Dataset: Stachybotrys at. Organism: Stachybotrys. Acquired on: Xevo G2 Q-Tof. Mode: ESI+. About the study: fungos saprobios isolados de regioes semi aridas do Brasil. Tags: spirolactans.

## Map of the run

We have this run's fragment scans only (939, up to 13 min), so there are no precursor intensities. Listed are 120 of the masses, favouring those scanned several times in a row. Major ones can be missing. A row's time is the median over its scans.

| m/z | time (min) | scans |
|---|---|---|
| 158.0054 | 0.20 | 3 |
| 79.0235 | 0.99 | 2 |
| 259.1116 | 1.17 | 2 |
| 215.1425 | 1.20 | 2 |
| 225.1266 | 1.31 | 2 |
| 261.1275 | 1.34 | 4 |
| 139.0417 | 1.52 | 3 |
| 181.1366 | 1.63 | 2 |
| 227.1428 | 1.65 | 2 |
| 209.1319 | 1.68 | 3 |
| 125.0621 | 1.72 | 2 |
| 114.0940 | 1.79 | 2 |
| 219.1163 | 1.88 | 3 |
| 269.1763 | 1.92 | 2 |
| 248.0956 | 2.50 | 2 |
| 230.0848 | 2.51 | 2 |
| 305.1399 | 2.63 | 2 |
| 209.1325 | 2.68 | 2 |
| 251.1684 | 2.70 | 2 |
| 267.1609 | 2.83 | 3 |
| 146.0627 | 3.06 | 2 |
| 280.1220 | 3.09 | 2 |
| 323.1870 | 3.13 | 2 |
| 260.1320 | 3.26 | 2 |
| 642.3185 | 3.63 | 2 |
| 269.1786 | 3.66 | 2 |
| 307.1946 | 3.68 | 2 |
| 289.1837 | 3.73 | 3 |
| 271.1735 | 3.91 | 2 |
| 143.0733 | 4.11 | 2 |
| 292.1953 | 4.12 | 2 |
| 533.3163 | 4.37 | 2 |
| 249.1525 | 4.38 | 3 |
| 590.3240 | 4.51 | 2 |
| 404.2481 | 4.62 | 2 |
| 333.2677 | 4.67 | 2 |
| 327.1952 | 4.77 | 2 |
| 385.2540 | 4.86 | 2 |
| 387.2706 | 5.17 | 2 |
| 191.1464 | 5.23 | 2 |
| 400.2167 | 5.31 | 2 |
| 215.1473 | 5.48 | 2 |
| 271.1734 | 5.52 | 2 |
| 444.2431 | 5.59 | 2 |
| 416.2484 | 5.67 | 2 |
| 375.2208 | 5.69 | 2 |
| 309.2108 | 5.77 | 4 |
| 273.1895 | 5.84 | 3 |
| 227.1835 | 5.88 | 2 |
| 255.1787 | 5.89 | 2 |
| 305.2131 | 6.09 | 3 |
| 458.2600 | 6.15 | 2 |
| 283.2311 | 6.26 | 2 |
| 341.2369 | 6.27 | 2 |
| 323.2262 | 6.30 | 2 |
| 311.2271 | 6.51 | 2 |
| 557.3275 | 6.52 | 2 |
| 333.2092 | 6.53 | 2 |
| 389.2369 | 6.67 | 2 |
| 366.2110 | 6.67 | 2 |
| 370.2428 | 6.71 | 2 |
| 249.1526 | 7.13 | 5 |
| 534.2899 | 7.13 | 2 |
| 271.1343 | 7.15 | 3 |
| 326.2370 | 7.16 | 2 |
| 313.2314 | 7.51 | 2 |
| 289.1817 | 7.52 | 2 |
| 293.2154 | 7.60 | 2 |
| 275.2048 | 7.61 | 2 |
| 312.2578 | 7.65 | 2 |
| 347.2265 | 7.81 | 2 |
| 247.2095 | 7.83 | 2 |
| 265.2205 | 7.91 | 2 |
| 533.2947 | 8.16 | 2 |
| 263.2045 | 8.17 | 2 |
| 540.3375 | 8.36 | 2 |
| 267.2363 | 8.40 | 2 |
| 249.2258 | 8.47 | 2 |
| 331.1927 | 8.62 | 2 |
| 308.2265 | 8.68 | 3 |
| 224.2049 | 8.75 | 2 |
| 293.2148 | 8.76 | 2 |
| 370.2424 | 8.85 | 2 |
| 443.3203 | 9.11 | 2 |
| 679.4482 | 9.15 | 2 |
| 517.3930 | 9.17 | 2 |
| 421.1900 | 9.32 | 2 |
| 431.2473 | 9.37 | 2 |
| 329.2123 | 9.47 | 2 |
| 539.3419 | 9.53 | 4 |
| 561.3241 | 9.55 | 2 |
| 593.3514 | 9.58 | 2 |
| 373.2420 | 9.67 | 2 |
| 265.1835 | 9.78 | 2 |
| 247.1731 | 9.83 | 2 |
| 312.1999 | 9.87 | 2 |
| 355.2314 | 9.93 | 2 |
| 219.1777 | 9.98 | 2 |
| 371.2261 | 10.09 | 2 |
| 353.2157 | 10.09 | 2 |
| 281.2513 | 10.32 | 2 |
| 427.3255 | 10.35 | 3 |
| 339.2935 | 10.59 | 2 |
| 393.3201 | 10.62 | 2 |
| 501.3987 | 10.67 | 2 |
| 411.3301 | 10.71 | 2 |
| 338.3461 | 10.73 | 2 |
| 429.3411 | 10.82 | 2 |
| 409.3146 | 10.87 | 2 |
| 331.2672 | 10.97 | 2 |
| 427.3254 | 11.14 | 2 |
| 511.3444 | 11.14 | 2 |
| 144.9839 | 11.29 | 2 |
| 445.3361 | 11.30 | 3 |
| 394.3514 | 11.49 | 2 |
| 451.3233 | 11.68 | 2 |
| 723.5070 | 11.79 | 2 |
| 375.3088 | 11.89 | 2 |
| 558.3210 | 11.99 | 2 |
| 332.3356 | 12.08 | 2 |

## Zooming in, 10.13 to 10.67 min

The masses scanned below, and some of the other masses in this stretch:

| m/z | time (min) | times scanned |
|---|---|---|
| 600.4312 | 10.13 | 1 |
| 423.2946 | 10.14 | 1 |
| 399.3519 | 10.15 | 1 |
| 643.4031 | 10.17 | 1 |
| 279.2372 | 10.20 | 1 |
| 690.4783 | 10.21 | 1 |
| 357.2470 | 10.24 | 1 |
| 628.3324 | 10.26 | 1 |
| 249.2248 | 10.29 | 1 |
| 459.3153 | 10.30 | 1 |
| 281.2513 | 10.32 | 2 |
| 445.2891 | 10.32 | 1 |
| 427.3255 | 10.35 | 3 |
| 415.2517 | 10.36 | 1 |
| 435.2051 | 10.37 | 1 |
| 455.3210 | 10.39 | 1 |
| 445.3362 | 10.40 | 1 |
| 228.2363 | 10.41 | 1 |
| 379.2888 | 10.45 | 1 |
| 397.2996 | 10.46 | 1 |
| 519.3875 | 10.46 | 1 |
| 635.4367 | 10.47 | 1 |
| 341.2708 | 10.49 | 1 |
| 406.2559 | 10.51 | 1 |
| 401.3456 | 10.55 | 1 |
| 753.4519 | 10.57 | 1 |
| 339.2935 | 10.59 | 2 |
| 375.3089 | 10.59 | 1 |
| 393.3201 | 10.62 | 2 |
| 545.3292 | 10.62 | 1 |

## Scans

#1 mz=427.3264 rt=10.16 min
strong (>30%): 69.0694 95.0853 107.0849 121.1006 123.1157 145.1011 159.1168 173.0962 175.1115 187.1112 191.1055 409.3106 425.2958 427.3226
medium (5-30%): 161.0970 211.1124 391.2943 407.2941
Best ion formula, uncertain: C28H43O3+.
Structure candidates for C28H42O3 [M+H]+, most likely first: C=C(C)C(C)C=CC(C)C1CCC2C1(C)CCC1C23C=CC2(CC(O)CCC12C)OO3 (13%); C=C(C=CC(C)C1CCC2C1(C)CCC1C23C=CC2(CC(O)CCC12C)OO3)C(C)C (9%); something else (78%)
Peak formulas, by exact mass: 69.0694 C5H9+; 95.0853 C7H11+; 107.0849 C8H11+; 121.1006 C9H13+; 123.1157 C9H15+; 145.1011 C11H13+; 159.1168 C12H15+; 173.0962 C12H13O+; 175.1115 C12H15O+; 187.1112 C13H15O+; 191.1055 C12H15O2+; 211.1124 C15H15O+; 409.3106 C28H41O2+ (loss of H2O); 427.3226 C28H43O3+ (precursor)

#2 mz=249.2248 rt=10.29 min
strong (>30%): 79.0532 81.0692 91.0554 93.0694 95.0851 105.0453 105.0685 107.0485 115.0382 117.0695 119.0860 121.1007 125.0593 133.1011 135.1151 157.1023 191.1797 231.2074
The ion is C17H29O+. This scan alone may not settle the call.

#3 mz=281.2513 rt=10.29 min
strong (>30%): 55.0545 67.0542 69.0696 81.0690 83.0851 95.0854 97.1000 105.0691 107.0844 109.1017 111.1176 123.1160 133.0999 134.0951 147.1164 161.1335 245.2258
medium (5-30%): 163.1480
The ion is C18H33O2+. Class: Fatty Acyls.
Peak formulas, by exact mass: 55.0545 C4H7+; 67.0542 C5H7+; 69.0696 C5H9+; 81.0690 C6H9+; 83.0851 C6H11+; 95.0854 C7H11+; 97.1000 C7H13+; 105.0691 C8H9+; 107.0844 C8H11+; 109.1017 C8H13+; 111.1176 C8H15+; 123.1160 C9H15+; 133.0999 C10H13+; 147.1164 C11H15+; 163.1480 C12H19+; 245.2258 C18H29+ (loss of 2 H2O)

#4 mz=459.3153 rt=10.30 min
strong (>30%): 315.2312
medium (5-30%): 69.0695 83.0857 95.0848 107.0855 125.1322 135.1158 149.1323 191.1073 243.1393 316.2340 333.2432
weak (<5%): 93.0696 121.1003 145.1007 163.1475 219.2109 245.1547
Ion C28H43O5+, likely [M+H]+ of C28H42O5; structure open. Class: Prenol lipids.
Structure candidates for C28H42O5 [M+H]+, most likely first: Chaxine B, CC(C)C(C)C=CC(C)C1CCC2C(=CC(=O)OC3(C)CCC(O)CC3=O)C(=O)CCC21C (36%); CC(C)C(C)C=CC(C)C1CCC2C(=CC(=O)OC3CCC(C)(O)C(=O)C3)C(=O)CCC21C (13%); something else (51%)
Peak formulas, by exact mass: 69.0695 C5H9+; 83.0857 C6H11+; 93.0696 C7H9+; 95.0848 C7H11+; 107.0855 C8H11+; 121.1003 C9H13+; 125.1322 C9H17+; 135.1158 C10H15+; 145.1007 C11H13+; 149.1323 C11H17+; 163.1475 C12H19+; 191.1073 C12H15O2+; 219.2109 C16H27+; 245.1547 C16H21O2+; 315.2312 C21H31O2+; 333.2432 C21H33O3+

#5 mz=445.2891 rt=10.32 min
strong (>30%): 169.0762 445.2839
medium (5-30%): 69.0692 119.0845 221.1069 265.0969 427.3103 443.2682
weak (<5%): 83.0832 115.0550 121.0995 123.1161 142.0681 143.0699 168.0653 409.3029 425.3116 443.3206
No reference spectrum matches. No confident formula. Low-mass fragments fit 123.1161 C9H15+, 115.0550 C9H7+, 69.0692 C5H9+.

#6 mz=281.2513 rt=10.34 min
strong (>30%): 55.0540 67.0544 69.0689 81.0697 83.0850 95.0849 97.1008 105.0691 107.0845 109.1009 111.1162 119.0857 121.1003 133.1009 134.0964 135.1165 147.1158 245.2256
The ion is C18H33O2+.
Peak formulas, by exact mass: 55.0540 C4H7+; 67.0544 C5H7+; 69.0689 C5H9+; 81.0697 C6H9+; 83.0850 C6H11+; 95.0849 C7H11+; 97.1008 C7H13+; 105.0691 C8H9+; 107.0845 C8H11+; 109.1009 C8H13+; 111.1162 C8H15+; 119.0857 C9H11+; 121.1003 C9H13+; 133.1009 C10H13+; 135.1165 C10H15+; 147.1158 C11H15+; 245.2256 C18H29+ (loss of 2 H2O)

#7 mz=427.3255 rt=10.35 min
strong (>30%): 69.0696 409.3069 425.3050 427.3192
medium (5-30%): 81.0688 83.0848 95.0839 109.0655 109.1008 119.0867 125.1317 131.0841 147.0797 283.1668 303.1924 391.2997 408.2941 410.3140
Best ion formula, uncertain: C28H43O3+. This scan alone may not settle the call.
Peak formulas, by exact mass: 69.0696 C5H9+; 81.0688 C6H9+; 83.0848 C6H11+; 109.0655 C7H9O+; 109.1008 C8H13+; 125.1317 C9H17+; 131.0841 C10H11+; 147.0797 C10H11O+; 283.1668 C19H23O2+; 391.2997 C28H39O+ (loss of 2 H2O); 409.3069 C28H41O2+ (loss of H2O); 427.3192 C28H43O3+ (precursor)

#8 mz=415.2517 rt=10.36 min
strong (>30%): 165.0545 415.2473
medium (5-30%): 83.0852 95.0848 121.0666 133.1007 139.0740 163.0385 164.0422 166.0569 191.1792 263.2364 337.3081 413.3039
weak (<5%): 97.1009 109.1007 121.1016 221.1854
Ion C25H35O5+, likely [M+H]+ of C25H34O5; structure open.
Structure candidates for C25H34O5 [M+H]+, most likely first: CC(=O)Oc1cc(C)c(C=O)c(O)c1CC=C(C)CCC1(C)C(C)CCC(=O)C1C (8%); Stachybotrysin A, CC(=O)OC1CCC2(C)C(CCC(C)C23Cc2c(O)cc(C)c(C=O)c2O3)C1(C)C (5%); something else (87%)
Peak formulas, by exact mass: 83.0852 C6H11+; 95.0848 C7H11+; 97.1009 C7H13+; 109.1007 C8H13+; 121.1016 C9H13+; 133.1007 C10H13+; 139.0740 C8H11O2+; 163.0385 C9H7O3+; 165.0545 C9H9O3+; 191.1792 C14H23+; 263.2364 C18H31O+; 415.2473 C25H35O5+ (precursor)

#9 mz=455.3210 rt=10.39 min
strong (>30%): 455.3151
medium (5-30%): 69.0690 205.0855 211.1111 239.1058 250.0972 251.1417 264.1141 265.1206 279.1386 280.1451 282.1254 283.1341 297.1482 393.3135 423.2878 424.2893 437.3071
Best ion formula, uncertain: C29H43O4+.
Peak formulas, by exact mass: 69.0690 C5H9+; 205.0855 C12H13O3+; 211.1111 C15H15O+; 239.1058 C16H15O2+; 250.0972 C17H14O2+•; 251.1417 C18H19O+; 280.1451 C19H20O2+•; 282.1254 C18H18O3+•; 283.1341 C18H19O3+; 297.1482 C19H21O3+; 393.3135 C28H41O+ (loss of CH2O3); 423.2878 C28H39O3+ (loss of CH4O); 437.3071 C29H41O3+ (loss of H2O); 455.3151 C29H43O4+ (precursor)

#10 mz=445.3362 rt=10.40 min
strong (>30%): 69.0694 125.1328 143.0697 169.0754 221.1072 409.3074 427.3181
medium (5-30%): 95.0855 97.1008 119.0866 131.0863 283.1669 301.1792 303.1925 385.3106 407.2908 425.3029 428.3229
Best ion formula, uncertain: C28H45O4+.

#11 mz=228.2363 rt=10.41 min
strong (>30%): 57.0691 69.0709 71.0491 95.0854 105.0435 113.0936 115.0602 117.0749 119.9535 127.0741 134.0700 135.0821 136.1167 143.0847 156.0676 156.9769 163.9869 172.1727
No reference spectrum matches. No confident formula.

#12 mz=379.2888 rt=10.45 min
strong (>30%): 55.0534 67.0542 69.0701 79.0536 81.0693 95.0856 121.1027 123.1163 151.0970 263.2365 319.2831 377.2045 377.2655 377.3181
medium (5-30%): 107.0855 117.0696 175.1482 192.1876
Best ion formula, uncertain: C23H39O4+.
Peak formulas, by exact mass: 55.0534 C4H7+; 67.0542 C5H7+; 69.0701 C5H9+; 79.0536 C6H7+; 81.0693 C6H9+; 95.0856 C7H11+; 107.0855 C8H11+; 117.0696 C9H9+; 123.1163 C9H15+; 151.0970 C6H15O4+; 175.1482 C13H19+; 263.2365 C18H31O+

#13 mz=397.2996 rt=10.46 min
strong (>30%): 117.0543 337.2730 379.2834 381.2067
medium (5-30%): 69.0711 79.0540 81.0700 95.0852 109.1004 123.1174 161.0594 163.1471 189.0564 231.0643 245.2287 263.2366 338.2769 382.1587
Best ion formula, uncertain: C23H41O5+.
Peak formulas, by exact mass: 79.0540 C6H7+; 81.0700 C6H9+; 95.0852 C7H11+; 109.1004 C8H13+; 117.0543 C5H9O3+; 123.1174 C9H15+; 161.0594 C10H9O2+; 163.1471 C12H19+; 263.2366 C18H31O+; 337.2730 C21H37O3+ (loss of C2H4O2); 379.2834 C23H39O4+ (loss of H2O)

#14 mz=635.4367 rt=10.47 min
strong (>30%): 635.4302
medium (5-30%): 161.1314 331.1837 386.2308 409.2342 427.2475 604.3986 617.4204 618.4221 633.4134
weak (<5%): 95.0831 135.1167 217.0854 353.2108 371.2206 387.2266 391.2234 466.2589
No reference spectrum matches. No confident formula. Mass differences fit H2O to 617.4204. Low-mass fragments fit 135.1167 C10H15+.

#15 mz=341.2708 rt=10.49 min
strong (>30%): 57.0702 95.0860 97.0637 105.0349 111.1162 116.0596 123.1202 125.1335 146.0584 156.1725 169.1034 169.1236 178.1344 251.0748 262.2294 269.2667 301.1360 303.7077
Best ion formula, uncertain: C18H38NaO4+. This ion alone may not settle the call.

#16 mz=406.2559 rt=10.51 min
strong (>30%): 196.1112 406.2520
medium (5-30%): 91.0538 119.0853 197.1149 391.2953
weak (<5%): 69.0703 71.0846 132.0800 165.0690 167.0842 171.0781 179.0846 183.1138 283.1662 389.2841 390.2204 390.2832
Likely diAMS, CC(C)(c1ccccc1)c1ccc(Nc2ccc(C(C)(C)c3ccccc3)cc2)cc1 (C30H31N, [M+H]+).
Structure candidates for C30H31N [M+H]+, most likely first: diAMS, CC(C)(c1ccccc1)c1ccc(Nc2ccc(C(C)(C)c3ccccc3)cc2)cc1 (82%); something else (18%)
Peak formulas, by exact mass: 69.0703 C5H9+; 71.0846 C5H11+; 91.0538 C7H7+; 119.0853 C9H11+; 132.0800 C9H10N+; 165.0690 C13H9+; 167.0842 C13H11+; 179.0846 C14H11+; 196.1112 C14H14N+; 390.2204 C29H28N+ (loss of CH4); 406.2520 C30H32N+ (precursor)

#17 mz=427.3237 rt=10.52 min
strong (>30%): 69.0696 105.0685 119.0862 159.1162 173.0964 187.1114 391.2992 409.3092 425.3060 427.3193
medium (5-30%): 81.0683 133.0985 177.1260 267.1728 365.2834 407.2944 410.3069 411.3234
Best ion formula, uncertain: C28H43O3+. Class: Steroids and steroid derivatives.
Peak formulas, by exact mass: 69.0696 C5H9+; 105.0685 C8H9+; 119.0862 C9H11+; 159.1162 C12H15+; 173.0964 C12H13O+; 177.1260 C12H17O+; 187.1114 C13H15O+; 267.1728 C19H23O+; 365.2834 C26H37O+ (loss of C2H6O2); 391.2992 C28H39O+ (loss of 2 H2O); 409.3092 C28H41O2+ (loss of H2O); 427.3193 C28H43O3+ (precursor)

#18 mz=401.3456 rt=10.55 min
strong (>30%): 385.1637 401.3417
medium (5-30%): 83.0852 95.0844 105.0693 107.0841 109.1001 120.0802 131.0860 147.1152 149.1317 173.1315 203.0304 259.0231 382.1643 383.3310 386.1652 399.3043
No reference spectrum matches. No confident formula. Mass differences fit H2O to 383.3310. Low-mass fragments fit 149.1317 C11H17+, 131.0860 C10H11+, 120.0802 C8H10N+, 105.0693 C8H9+, 83.0852 C6H11+.

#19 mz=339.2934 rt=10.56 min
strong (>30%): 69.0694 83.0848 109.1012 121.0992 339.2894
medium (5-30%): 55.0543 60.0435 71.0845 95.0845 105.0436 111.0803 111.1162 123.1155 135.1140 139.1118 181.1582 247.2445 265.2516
The ion is C21H39O3+.

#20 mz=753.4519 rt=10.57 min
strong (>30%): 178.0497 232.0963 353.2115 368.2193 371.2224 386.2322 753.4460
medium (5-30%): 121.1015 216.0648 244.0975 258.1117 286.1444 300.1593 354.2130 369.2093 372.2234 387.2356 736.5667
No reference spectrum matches. Tentative formulas, best first: C46H61N2O7+, score 0.21; C44H62N2NaO7+, score 0.16. Low-mass fragments fit 121.1015 C9H13+.

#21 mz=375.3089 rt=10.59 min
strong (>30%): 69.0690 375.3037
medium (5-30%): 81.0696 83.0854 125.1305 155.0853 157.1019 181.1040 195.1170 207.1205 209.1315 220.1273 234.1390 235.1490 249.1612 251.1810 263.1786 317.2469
The ion is C28H39+. This ion alone may not settle the call.

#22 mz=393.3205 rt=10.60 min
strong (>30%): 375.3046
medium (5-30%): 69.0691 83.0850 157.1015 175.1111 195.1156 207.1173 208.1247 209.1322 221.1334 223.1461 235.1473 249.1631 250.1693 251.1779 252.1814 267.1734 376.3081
The ion is C28H41O+.
Peak formulas, by exact mass: 69.0691 C5H9+; 83.0850 C6H11+; 157.1015 C12H13+; 175.1111 C12H15O+; 195.1156 C15H15+; 207.1173 C16H15+; 209.1322 C16H17+; 221.1334 C17H17+; 223.1461 C17H19+; 235.1473 C18H19+; 249.1631 C19H21+; 251.1779 C19H23+; 267.1734 C19H23O+; 375.3046 C28H39+ (loss of H2O)

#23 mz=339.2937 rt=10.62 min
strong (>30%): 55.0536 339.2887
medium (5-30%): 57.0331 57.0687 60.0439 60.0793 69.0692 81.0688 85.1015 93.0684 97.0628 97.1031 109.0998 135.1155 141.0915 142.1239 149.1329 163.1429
Ion C21H39O3+, likely [M+H]+ of C21H38O3; structure open.

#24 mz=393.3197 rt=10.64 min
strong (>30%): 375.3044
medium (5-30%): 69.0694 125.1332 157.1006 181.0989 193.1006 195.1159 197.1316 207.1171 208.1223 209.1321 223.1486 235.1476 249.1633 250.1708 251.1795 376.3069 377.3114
Ion C28H41O+, likely [M+H]+ of C28H40O; structure open.
Peak formulas, by exact mass: 69.0694 C5H9+; 125.1332 C9H17+; 157.1006 C12H13+; 193.1006 C15H13+; 195.1159 C15H15+; 197.1316 C15H17+; 207.1171 C16H15+; 209.1321 C16H17+; 223.1486 C17H19+; 235.1476 C18H19+; 249.1633 C19H21+; 250.1708 C19H22+•; 251.1795 C19H23+; 375.3044 C28H39+ (loss of H2O)

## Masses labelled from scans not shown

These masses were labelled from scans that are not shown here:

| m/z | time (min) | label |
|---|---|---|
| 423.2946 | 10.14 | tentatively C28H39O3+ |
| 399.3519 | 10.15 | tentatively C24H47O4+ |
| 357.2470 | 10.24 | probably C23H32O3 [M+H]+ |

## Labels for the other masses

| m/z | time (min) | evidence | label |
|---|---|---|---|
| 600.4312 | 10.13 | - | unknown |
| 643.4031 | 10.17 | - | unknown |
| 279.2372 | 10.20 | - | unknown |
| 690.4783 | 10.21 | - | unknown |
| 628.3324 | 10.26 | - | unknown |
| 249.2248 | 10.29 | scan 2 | probably C17H29O+ |
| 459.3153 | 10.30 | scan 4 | probably C28H42O5 [M+H]+ |
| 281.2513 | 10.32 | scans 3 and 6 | C18H33O2+ |
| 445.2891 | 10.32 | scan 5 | unknown |
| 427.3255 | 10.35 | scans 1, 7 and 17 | tentatively C28H43O3+ |
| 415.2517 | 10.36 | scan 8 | probably C25H34O5 [M+H]+ |
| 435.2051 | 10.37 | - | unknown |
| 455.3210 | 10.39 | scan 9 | tentatively C29H43O4+ |
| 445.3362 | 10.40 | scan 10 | tentatively C28H45O4+ |
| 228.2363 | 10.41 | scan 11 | unknown |
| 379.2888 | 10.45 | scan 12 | tentatively C23H39O4+ |
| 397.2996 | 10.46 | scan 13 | tentatively C23H41O5+ |
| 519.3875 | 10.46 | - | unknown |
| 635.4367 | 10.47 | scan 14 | unknown |
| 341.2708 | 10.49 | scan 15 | tentatively C18H38NaO4+ |
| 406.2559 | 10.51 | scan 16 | likely diAMS, C30H31N [M+H]+, usually a lab contaminant |
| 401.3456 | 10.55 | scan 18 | unknown |
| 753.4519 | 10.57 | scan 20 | unknown |
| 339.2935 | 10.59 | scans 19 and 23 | probably C21H38O3 [M+H]+ |
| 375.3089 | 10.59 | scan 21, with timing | probably [M+H-H2O]+ of the molecule that gives 393.3201 (C28H40O) |
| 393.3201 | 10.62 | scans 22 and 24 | probably C28H40O [M+H]+ |
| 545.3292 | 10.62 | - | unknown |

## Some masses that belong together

- At 10.62 min, 2 masses probably come from one molecule, C28H40O: 393.3201 [M+H]+ and 375.3089 [M+H-H2O]+.